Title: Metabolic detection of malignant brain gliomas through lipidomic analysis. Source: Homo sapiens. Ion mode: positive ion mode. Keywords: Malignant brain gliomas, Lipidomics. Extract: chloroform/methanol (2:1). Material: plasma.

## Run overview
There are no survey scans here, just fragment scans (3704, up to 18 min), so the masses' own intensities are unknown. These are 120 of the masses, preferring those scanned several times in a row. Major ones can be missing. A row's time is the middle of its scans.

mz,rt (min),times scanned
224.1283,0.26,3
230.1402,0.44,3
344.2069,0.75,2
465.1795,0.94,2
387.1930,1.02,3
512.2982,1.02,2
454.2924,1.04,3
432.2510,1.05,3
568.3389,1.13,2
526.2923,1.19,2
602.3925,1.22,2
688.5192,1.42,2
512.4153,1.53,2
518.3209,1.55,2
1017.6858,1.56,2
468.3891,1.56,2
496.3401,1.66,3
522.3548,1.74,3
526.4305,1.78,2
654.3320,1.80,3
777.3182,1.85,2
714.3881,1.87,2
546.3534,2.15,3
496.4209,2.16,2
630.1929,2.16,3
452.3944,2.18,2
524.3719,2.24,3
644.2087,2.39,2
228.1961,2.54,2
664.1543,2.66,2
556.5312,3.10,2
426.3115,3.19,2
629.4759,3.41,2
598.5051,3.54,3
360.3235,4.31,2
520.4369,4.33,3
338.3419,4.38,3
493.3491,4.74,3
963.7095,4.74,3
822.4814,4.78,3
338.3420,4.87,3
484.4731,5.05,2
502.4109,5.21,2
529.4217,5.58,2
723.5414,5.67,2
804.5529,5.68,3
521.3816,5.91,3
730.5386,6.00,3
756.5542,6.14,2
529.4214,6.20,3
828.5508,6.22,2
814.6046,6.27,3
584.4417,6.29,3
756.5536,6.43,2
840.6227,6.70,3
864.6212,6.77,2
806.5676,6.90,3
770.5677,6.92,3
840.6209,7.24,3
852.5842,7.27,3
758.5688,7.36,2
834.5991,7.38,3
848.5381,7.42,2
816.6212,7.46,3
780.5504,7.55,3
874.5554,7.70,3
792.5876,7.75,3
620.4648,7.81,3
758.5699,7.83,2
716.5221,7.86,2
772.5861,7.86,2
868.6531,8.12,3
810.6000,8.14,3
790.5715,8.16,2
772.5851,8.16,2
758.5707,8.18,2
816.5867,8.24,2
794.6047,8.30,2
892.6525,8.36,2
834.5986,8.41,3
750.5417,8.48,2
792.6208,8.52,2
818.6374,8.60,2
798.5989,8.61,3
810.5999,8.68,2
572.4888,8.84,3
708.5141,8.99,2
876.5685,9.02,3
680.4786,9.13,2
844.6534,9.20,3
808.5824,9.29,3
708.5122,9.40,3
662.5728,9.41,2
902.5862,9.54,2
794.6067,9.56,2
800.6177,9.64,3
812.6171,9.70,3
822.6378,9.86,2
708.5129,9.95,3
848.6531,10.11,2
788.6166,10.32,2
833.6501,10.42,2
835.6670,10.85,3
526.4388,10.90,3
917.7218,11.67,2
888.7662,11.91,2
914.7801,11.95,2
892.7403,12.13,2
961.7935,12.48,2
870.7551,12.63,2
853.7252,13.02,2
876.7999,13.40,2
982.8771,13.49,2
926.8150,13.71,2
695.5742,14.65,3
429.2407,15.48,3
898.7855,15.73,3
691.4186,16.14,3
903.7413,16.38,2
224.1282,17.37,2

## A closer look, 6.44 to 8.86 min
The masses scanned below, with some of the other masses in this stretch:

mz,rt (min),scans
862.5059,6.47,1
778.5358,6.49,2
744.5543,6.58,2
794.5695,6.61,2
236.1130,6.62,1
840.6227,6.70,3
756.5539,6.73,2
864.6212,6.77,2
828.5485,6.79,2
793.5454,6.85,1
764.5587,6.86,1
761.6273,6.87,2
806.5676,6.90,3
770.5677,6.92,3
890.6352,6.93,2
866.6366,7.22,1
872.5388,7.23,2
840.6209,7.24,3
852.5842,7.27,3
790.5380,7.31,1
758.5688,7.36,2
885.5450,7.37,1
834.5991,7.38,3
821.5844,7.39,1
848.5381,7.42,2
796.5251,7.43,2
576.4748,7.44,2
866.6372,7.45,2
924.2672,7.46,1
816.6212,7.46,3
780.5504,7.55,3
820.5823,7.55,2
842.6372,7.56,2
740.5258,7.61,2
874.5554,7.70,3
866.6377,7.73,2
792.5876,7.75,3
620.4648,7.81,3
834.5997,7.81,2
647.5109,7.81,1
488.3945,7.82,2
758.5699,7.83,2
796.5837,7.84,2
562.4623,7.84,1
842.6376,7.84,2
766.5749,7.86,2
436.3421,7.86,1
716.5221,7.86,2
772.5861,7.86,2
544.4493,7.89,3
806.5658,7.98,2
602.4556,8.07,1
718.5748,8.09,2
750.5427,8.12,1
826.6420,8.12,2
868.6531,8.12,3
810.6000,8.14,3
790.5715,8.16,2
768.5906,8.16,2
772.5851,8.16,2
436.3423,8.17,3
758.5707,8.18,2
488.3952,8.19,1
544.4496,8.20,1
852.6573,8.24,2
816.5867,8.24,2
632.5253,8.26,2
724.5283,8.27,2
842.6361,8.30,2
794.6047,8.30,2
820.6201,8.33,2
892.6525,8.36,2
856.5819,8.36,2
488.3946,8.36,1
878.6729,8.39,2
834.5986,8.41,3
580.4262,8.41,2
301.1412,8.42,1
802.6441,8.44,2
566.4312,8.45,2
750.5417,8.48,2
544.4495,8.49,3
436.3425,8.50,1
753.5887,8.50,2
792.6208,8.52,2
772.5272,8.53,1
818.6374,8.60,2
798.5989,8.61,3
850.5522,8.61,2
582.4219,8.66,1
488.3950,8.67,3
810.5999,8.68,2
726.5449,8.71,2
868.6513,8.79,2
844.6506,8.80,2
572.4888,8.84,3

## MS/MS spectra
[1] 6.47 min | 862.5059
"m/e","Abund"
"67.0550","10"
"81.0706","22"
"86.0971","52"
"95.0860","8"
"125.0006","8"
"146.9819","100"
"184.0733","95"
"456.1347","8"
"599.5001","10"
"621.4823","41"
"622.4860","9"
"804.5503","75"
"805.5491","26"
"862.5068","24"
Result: Fragments with one fitting formula: 95.0860 C7H11+, 86.0971 C5H12N+, 81.0706 C6H9+, 67.0550 C5H7+.

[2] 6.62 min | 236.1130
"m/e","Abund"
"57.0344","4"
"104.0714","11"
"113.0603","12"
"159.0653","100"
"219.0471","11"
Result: [M+NH4]+ of C9H14O6; probably triacetin, CC(=O)OCC(COC(C)=O)OC(C)=O or a near isomer.
Ranked candidates for C9H14O6 [M+NH4]+: triacetin, CC(=O)OCC(COC(C)=O)OC(C)=O 0.42; 1,1-diacetyloxypropan-2-yl acetate, CC(=O)OC(C)C(OC(C)=O)OC(C)=O 0.04; other 0.54
Peaks: 57.0344 C3H5O+; 113.0603 C6H9O2+; 159.0653 C7H11O4+ (C2H7NO2 lost)

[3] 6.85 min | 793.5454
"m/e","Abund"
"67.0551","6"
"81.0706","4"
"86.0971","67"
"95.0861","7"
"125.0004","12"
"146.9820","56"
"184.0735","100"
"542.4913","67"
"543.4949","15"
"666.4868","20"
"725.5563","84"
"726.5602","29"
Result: Fragments with one fitting formula: 95.0861 C7H11+, 86.0971 C5H12N+, 67.0551 C5H7+.

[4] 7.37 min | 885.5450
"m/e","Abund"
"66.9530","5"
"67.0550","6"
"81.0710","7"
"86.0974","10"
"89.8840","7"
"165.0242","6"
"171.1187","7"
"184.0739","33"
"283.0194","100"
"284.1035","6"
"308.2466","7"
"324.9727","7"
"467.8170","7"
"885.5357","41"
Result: Fragments with one fitting formula: 86.0974 C5H12N+, 81.0710 C6H9+, 67.0550 C5H7+.

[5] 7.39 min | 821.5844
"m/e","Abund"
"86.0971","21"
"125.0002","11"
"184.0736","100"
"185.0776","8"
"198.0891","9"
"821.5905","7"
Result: Best ion formula, uncertain: C47H83NO8P+. What was isolated is the M+1 isotope of that ion.

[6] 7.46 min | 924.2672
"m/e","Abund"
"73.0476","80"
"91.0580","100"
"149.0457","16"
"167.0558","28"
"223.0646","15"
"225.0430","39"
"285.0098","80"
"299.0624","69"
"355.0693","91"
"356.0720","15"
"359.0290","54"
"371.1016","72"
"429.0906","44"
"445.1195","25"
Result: Reads as siloxane background ion.

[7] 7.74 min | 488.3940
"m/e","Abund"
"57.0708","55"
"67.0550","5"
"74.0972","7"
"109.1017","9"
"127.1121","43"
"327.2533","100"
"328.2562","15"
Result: Best ion formula, uncertain: C27H54NO6+.
Peaks: 57.0708 C4H9+; 67.0550 C5H7+; 109.1017 C8H13+; 127.1121 C8H15O+; 327.2533 C19H35O4+

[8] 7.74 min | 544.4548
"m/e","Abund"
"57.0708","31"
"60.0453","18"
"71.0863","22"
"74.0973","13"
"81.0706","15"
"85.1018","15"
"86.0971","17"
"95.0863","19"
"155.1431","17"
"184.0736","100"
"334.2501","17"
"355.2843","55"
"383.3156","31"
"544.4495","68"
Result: Fragments with one fitting formula: 95.0863 C7H11+, 86.0971 C5H12N+, 85.1018 C6H13+, 81.0706 C6H9+, 74.0973 C4H12N+, 71.0863 C5H11+, 60.0453 C2H6NO+, 57.0708 C4H9+.

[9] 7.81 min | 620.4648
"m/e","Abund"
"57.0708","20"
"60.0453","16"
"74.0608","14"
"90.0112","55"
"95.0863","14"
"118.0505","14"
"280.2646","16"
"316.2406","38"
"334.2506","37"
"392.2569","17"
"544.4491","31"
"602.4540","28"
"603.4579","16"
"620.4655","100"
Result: Candidate ion formulas, none certain: C33H67NO7P+ 0.86; C35H62N3O6+ 0.10. If right, neutral C33H66NO7P, [M+H]+. Under C33H67NO7P+: assigned ions: 602.4540 C33H65NO6P+, 544.4491 C31H63NO4P+, 392.2569 C19H39NO5P+, 334.2506 C17H37NO3P+, 280.2646 C18H34NO+, 118.0505 C4H8NO3+, 95.0863 C7H11+, 74.0608 C3H8NO+, 60.0453 C2H6NO+, 57.0708 C4H9+.

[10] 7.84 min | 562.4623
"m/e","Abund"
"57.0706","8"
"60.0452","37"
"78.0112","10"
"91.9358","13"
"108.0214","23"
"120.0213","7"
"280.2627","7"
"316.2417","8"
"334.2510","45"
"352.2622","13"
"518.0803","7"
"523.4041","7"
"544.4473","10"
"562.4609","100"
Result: Fragments with one fitting formula: 60.0452 C2H6NO+, 57.0706 C4H9+.

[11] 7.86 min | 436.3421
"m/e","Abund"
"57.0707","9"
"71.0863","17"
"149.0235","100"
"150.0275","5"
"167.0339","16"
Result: Likely formula C26H42O4 ([M+NH4]+, ion C26H46NO4+). Class: Benzene and substituted derivatives.
Ranked candidates for C26H42O4 [M+NH4]+: Dinonyl phthalate, CCCCCCCCCOC(=O)c1ccccc1C(=O)OCCCCCCCCC 0.11; Octyl decyl phthalate, CCCCCCCCCCOC(=O)c1ccccc1C(=O)OCCCCCCCC 0.05; 1-O-heptyl 2-O-undecyl benzene-1,2-dicarboxylate, CCCCCCCCCCCOC(=O)c1ccccc1C(=O)OCCCCCCC 0.04; bis(2-ethylheptyl) benzene-1,2-dicarboxylate, CCCCCC(CC)COC(=O)c1ccccc1C(=O)OCC(CC)CCCCC 0.03; other 0.77
Peaks: 57.0707 C4H9+; 71.0863 C5H11+; 149.0235 C8H5O3+; 167.0339 C8H7O4+

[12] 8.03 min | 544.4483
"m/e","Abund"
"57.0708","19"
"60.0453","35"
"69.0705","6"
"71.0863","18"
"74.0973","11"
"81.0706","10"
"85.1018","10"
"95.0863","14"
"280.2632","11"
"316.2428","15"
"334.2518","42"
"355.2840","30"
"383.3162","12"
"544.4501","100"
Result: Candidate ion formulas, none certain: C31H63NO4P+ 0.81; C33H58N3O3+ 0.18. If right, neutral C31H62NO4P, [M+H]+. Under C31H63NO4P+: fragments: 334.2518 C17H37NO3P+, 280.2632 C18H34NO+, 95.0863 C7H11+, 85.1018 C6H13+, 81.0706 C6H9+, 74.0973 C4H12N+, 71.0863 C5H11+, 69.0705 C5H9+, 60.0453 C2H6NO+, 57.0708 C4H9+.

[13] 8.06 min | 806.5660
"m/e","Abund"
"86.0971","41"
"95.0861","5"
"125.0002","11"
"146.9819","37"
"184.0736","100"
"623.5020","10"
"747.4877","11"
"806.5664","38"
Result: Best ion formula, uncertain: C44H82NNaO8P+. Class: Glycerophospholipids.
Peaks: 86.0971 C5H12N+; 95.0861 C7H11+; 146.9819 C2H5NaO4P+; 806.5664 C44H82NNaO8P+ precursor

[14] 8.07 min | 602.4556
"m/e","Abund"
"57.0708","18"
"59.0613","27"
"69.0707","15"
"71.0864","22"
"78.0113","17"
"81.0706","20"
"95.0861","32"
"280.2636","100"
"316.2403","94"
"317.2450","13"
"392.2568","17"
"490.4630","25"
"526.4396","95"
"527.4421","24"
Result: Fragments with one fitting formula: 95.0861 C7H11+, 81.0706 C6H9+, 71.0864 C5H11+, 69.0707 C5H9+, 59.0613 C2H7N2+, 57.0708 C4H9+.

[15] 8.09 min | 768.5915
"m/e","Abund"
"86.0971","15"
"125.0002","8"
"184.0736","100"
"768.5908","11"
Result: Lipid: PC O-36:4 (C44H82NO7P, [M+H]+).
Peaks: 86.0971 C5H12N+; 125.0002 C2H6O4P+; 184.0736 C5H15NO4P+; 768.5908 C44H83NO7P+ precursor

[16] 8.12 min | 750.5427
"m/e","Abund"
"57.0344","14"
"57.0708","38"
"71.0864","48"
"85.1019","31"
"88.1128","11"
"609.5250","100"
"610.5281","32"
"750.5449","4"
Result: Composition C43H77NO7P+; not identified further. Class: Glycerophospholipids.
Peaks: 57.0344 C3H5O+; 57.0708 C4H9+; 71.0864 C5H11+; 85.1019 C6H13+; 88.1128 C5H14N+; 750.5449 C43H77NO7P+ precursor

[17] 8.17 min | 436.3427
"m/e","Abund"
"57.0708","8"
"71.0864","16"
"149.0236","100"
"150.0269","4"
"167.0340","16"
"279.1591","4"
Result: Likely formula C26H42O4 ([M+NH4]+, ion C26H46NO4+). Class: Benzene and substituted derivatives.
Ranked candidates for C26H42O4 [M+NH4]+: Dinonyl phthalate, CCCCCCCCCOC(=O)c1ccccc1C(=O)OCCCCCCCCC 0.11; Octyl decyl phthalate, CCCCCCCCCCOC(=O)c1ccccc1C(=O)OCCCCCCCC 0.05; 1-O-heptyl 2-O-undecyl benzene-1,2-dicarboxylate, CCCCCCCCCCCOC(=O)c1ccccc1C(=O)OCCCCCCC 0.04; bis(2-ethylheptyl) benzene-1,2-dicarboxylate, CCCCCC(CC)COC(=O)c1ccccc1C(=O)OCC(CC)CCCCC 0.03; other 0.77
Peaks: 57.0708 C4H9+; 71.0864 C5H11+; 149.0236 C8H5O3+; 167.0340 C8H7O4+; 279.1591 C16H23O4+

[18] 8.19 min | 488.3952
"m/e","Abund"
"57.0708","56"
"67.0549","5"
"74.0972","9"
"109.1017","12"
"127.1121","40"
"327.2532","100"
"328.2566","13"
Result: Best ion formula, uncertain: C27H54NO6+.
Peaks: 57.0708 C4H9+; 67.0549 C5H7+; 109.1017 C8H13+; 127.1121 C8H15O+; 327.2532 C19H35O4+

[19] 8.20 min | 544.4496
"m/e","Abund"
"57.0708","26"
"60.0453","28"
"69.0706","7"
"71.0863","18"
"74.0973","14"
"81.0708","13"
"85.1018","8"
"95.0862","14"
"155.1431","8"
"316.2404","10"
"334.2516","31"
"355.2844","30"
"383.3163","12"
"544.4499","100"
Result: Candidate ion formulas, none certain: C31H63NO4P+ 0.83. If right, neutral C31H62NO4P, [M+H]+. Under C31H63NO4P+: fragments: 334.2516 C17H37NO3P+, 155.1431 C10H19O+, 95.0862 C7H11+, 85.1018 C6H13+, 81.0708 C6H9+, 74.0973 C4H12N+, 71.0863 C5H11+, 69.0706 C5H9+, 60.0453 C2H6NO+, 57.0708 C4H9+.

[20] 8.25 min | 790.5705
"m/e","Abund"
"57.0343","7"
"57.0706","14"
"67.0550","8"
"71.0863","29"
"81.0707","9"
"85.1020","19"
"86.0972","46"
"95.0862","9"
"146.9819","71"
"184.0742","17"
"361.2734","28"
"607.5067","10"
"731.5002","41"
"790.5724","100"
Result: Appears at about the same time as scan 15, and together they fit one molecule, C44H82NO7P, as [M+H]+ there and [M+Na]+ here. Tentatively the lipid PC O-36:4 (C44H82NO7P, [M+Na]+).
Peaks: 57.0343 C3H5O+; 57.0706 C4H9+; 67.0550 C5H7+; 71.0863 C5H11+; 81.0707 C6H9+; 85.1020 C6H13+; 86.0972 C5H12N+; 95.0862 C7H11+; 146.9819 C2H5NaO4P+; 731.5002 C41H73NaO7P+ (C3H9N lost); 790.5724 C44H82NNaO7P+ precursor

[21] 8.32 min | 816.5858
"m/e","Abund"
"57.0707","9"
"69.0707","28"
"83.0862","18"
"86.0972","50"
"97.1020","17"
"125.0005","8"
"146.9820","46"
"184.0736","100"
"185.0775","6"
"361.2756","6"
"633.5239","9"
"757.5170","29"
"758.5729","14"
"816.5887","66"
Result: Best ion formula, uncertain: C46H84NNaO7P+.
Peaks: 57.0707 C4H9+; 69.0707 C5H9+; 83.0862 C6H11+; 86.0972 C5H12N+; 97.1020 C7H13+; 146.9820 C2H5NaO4P+; 361.2756 C23H37O3+; 757.5170 C43H75NaO7P+ (C3H9N lost); 816.5887 C46H84NNaO7P+ precursor

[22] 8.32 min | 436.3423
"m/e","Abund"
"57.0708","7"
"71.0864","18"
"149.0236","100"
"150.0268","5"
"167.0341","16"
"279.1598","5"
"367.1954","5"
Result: Likely formula C26H42O4 ([M+NH4]+, ion C26H46NO4+). Class: Benzene and substituted derivatives.
Ranked candidates for C26H42O4 [M+NH4]+: Dinonyl phthalate, CCCCCCCCCOC(=O)c1ccccc1C(=O)OCCCCCCCCC 0.11; Octyl decyl phthalate, CCCCCCCCCCOC(=O)c1ccccc1C(=O)OCCCCCCCC 0.05; 1-O-heptyl 2-O-undecyl benzene-1,2-dicarboxylate, CCCCCCCCCCCOC(=O)c1ccccc1C(=O)OCCCCCCC 0.04; bis(2-ethylheptyl) benzene-1,2-dicarboxylate, CCCCCC(CC)COC(=O)c1ccccc1C(=O)OCC(CC)CCCCC 0.03; other 0.77
Peaks: 57.0708 C4H9+; 71.0864 C5H11+; 149.0236 C8H5O3+; 167.0341 C8H7O4+; 279.1598 C16H23O4+

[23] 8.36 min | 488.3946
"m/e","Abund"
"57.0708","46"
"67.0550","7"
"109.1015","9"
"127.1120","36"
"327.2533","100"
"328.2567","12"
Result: Best ion formula, uncertain: C27H54NO6+.
Peaks: 57.0708 C4H9+; 67.0550 C5H7+; 109.1015 C8H13+; 127.1120 C8H15O+; 327.2533 C19H35O4+

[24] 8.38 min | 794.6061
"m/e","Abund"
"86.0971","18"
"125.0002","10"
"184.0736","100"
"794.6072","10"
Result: Lipid: PC O-38:5 (C46H84NO7P, [M+H]+).
Peaks: 86.0971 C5H12N+; 125.0002 C2H6O4P+; 184.0736 C5H15NO4P+; 794.6072 C46H85NO7P+ precursor

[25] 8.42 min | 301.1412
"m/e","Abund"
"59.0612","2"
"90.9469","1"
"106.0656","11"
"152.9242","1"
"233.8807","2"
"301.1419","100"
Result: Best ion formula, uncertain: C16H22NaO4+. Possibly formed in the source.

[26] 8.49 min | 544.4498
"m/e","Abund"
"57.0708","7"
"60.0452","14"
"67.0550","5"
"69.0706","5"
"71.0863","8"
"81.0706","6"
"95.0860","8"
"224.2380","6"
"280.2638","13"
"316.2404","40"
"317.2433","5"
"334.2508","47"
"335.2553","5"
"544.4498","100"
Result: Fragments with one fitting formula: 95.0860 C7H11+, 81.0706 C6H9+, 71.0863 C5H11+, 69.0706 C5H9+, 67.0550 C5H7+, 60.0452 C2H6NO+, 57.0708 C4H9+. Candidate ion formulas, none certain: C31H63NO4P+ 0.19.

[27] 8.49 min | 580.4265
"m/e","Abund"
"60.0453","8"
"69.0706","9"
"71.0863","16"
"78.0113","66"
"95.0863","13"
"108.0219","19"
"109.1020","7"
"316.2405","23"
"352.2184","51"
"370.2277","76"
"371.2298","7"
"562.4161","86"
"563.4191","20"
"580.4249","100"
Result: Mass differences fit H2O to 562.4161. Fragments with one fitting formula: 109.1020 C8H13+, 95.0863 C7H11+, 71.0863 C5H11+, 69.0706 C5H9+, 60.0453 C2H6NO+.

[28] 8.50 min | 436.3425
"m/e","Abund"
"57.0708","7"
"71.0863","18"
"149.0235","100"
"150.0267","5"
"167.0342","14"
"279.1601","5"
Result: Likely formula C26H42O4 ([M+NH4]+, ion C26H46NO4+). Class: Benzene and substituted derivatives.
Ranked candidates for C26H42O4 [M+NH4]+: Dinonyl phthalate, CCCCCCCCCOC(=O)c1ccccc1C(=O)OCCCCCCCCC 0.11; Octyl decyl phthalate, CCCCCCCCCCOC(=O)c1ccccc1C(=O)OCCCCCCCC 0.05; 1-O-heptyl 2-O-undecyl benzene-1,2-dicarboxylate, CCCCCCCCCCCOC(=O)c1ccccc1C(=O)OCCCCCCC 0.04; bis(2-ethylheptyl) benzene-1,2-dicarboxylate, CCCCCC(CC)COC(=O)c1ccccc1C(=O)OCC(CC)CCCCC 0.03; other 0.77
Peaks: 57.0708 C4H9+; 71.0863 C5H11+; 149.0235 C8H5O3+; 167.0342 C8H7O4+; 279.1601 C16H23O4+

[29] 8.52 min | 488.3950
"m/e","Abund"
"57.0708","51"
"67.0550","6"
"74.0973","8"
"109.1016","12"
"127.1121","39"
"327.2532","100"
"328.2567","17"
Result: Best ion formula, uncertain: C27H54NO6+.
Peaks: 57.0708 C4H9+; 67.0550 C5H7+; 109.1016 C8H13+; 127.1121 C8H15O+; 327.2532 C19H35O4+

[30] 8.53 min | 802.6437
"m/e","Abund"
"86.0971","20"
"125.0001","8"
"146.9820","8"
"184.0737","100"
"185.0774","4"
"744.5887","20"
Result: Tentatively the lipid SM 39:3;O3 (C44H85N2O7P, [M+NH4]+).
Peaks: 86.0971 C5H12N+; 125.0001 C2H6O4P+; 184.0737 C5H15NO4P+

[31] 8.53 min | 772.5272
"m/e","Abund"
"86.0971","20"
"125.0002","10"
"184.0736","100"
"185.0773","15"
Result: Best ion formula, uncertain: C43H76NNaO7P+. Another ion of the same compound would help confirm this.
Peaks: 86.0971 C5H12N+

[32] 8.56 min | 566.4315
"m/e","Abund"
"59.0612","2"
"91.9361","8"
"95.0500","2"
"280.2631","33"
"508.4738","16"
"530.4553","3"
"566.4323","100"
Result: Fragments with one fitting formula: 95.0500 C6H7O+, 59.0612 C2H7N2+.

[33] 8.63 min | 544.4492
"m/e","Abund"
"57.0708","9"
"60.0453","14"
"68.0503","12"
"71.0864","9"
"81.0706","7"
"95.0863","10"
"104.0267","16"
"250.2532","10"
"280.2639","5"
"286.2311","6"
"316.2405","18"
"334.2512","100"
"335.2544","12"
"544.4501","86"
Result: Candidate ion formulas, none certain: C31H63NO4P+ 0.80. If right, neutral C31H62NO4P, [M+H]+. Under C31H63NO4P+: assigned product ions: 334.2512 C17H37NO3P+, 280.2639 C18H34NO+, 250.2532 C17H32N+, 95.0863 C7H11+, 81.0706 C6H9+, 71.0864 C5H11+, 68.0503 C4H6N+, 60.0453 C2H6NO+, 57.0708 C4H9+.

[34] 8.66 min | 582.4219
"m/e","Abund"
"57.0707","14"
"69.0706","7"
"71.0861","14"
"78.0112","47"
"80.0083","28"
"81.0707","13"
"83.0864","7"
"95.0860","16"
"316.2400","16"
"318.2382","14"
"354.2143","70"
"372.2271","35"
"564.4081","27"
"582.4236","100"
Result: Fragments with one fitting formula: 95.0860 C7H11+, 83.0864 C6H11+, 81.0707 C6H9+, 71.0861 C5H11+, 69.0706 C5H9+, 57.0707 C4H9+.

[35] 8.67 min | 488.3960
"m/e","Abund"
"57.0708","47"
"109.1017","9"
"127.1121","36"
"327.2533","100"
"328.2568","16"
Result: Best ion formula, uncertain: C27H54NO6+.
Peaks: 57.0708 C4H9+; 109.1017 C8H13+; 127.1121 C8H15O+; 327.2533 C19H35O4+

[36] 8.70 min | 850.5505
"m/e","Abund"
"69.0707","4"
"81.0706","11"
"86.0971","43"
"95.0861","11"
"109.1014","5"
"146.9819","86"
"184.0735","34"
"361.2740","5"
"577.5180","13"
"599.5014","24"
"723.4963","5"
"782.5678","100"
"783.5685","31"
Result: Fragments with one fitting formula: 109.1014 C8H13+, 95.0861 C7H11+, 86.0971 C5H12N+, 81.0706 C6H9+.

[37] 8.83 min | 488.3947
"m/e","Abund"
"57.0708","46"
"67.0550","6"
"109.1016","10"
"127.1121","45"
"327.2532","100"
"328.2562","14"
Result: Best ion formula, uncertain: C27H54NO6+.
Peaks: 57.0708 C4H9+; 67.0550 C5H7+; 109.1016 C8H13+; 127.1121 C8H15O+; 327.2532 C19H35O4+

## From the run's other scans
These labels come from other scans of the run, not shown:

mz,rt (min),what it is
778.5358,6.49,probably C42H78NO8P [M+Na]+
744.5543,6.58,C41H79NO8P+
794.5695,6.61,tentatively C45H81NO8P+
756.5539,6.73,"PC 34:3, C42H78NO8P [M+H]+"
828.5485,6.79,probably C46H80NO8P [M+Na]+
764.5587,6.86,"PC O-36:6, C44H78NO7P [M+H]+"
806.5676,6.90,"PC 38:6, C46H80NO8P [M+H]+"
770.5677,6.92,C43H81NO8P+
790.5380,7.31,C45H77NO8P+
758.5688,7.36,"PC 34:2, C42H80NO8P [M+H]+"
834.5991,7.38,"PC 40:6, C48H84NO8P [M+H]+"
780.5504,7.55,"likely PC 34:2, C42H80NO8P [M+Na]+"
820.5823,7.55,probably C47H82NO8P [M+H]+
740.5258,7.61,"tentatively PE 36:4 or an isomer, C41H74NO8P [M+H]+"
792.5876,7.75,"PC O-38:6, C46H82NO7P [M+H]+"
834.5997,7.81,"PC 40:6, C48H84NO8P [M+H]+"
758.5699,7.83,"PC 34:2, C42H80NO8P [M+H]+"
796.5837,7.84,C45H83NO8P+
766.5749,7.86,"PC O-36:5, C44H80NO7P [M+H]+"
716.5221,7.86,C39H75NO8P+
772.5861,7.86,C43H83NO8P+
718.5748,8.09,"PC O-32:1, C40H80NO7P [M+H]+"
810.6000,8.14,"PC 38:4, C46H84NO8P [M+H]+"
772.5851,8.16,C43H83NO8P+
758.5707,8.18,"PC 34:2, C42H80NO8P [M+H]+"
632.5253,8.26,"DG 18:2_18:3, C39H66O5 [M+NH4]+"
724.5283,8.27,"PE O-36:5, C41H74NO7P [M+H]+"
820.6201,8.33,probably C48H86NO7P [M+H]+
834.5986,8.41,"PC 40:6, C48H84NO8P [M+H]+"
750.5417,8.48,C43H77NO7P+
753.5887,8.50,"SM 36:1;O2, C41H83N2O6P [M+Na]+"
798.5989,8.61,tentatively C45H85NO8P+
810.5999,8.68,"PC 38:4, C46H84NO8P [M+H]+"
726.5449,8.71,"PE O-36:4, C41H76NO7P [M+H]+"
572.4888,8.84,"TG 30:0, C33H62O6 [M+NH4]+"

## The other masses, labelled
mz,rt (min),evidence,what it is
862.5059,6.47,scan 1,unlabelled
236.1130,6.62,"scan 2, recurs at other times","likely triacetin or an isomer, C9H14O6 [M+NH4]+ (perhaps background, or a peak's tail)"
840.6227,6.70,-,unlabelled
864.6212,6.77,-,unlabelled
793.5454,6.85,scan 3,unlabelled
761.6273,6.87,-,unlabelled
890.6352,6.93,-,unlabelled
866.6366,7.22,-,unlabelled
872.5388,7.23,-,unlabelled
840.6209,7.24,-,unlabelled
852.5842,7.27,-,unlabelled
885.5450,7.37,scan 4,unlabelled
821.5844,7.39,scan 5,perhaps an isotope peak of C47H83NO8P+
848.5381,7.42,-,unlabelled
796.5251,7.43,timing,probably [M+K]+ of the molecule that gives 758.5688 (PC 34:2)
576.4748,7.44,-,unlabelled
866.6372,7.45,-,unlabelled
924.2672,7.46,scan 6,probably a siloxane background ion
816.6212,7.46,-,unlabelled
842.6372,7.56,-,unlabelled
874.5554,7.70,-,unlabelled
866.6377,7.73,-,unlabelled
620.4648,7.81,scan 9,unlabelled
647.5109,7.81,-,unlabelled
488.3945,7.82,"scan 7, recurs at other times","tentatively C27H54NO6+ (perhaps background, or a peak's tail)"
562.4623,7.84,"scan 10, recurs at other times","unlabelled (perhaps background, or a peak's tail)"
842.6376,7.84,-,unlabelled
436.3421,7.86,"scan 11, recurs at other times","probably C26H42O4 [M+NH4]+ (perhaps background, or a peak's tail)"
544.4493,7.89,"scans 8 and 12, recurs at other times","unlabelled (perhaps background, or a peak's tail)"
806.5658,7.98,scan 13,tentatively C44H82NNaO8P+
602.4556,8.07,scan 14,unlabelled
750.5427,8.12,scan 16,C43H77NO7P+
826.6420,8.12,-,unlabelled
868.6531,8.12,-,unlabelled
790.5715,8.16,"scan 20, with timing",probably [M+Na]+ of the molecule that gives 768.5906 (PC O-36:4)
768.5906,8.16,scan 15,"PC O-36:4, C44H82NO7P [M+H]+"
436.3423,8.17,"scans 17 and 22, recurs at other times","probably C26H42O4 [M+NH4]+ (perhaps background, or a peak's tail)"
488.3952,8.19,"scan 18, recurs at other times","tentatively C27H54NO6+ (perhaps background, or a peak's tail)"
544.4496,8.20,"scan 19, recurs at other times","unlabelled (perhaps background, or a peak's tail)"
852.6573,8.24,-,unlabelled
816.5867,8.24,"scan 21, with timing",probably [M+Na]+ of the molecule that gives 794.6047 (PC O-38:5)
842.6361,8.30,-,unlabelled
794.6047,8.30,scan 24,"PC O-38:5, C46H84NO7P [M+H]+"
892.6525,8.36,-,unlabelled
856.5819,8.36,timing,probably [M+Na]+ of the molecule that gives 834.5986 (PC 40:6)
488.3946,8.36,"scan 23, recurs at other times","tentatively C27H54NO6+ (perhaps background, or a peak's tail)"
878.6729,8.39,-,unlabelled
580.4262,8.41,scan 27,unlabelled
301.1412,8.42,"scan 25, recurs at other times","tentatively C16H22NaO4+ (perhaps background, or a peak's tail)"
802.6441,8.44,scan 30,"tentatively SM 39:3;O3, C44H85N2O7P [M+NH4]+"
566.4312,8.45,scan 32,unlabelled
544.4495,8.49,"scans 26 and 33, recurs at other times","unlabelled (perhaps background, or a peak's tail)"
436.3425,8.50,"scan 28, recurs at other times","probably C26H42O4 [M+NH4]+ (perhaps background, or a peak's tail)"
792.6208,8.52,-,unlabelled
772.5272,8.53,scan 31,tentatively C43H76NNaO7P+
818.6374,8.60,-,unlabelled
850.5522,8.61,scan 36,unlabelled
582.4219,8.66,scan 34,unlabelled
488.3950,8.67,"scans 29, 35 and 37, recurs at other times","tentatively C27H54NO6+ (perhaps background, or a peak's tail)"
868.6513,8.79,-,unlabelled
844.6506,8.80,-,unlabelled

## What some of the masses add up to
- At 7.36 min, 2 masses probably come from one molecule, PC 34:2 (C42H80NO8P): 758.5688 [M+H]+ and 796.5251 [M+K]+.
- At 8.16 min, 2 masses probably come from one molecule, PC O-36:4 (C44H82NO7P): 768.5906 [M+H]+ and 790.5715 [M+Na]+.
- At 8.30 min, 2 masses probably come from one molecule, PC O-38:5 (C46H84NO7P): 794.6047 [M+H]+ and 816.5867 [M+Na]+.
- At 8.41 min, 2 masses probably come from one molecule, PC 40:6 (C48H84NO8P): 834.5986 [M+H]+ and 856.5819 [M+Na]+.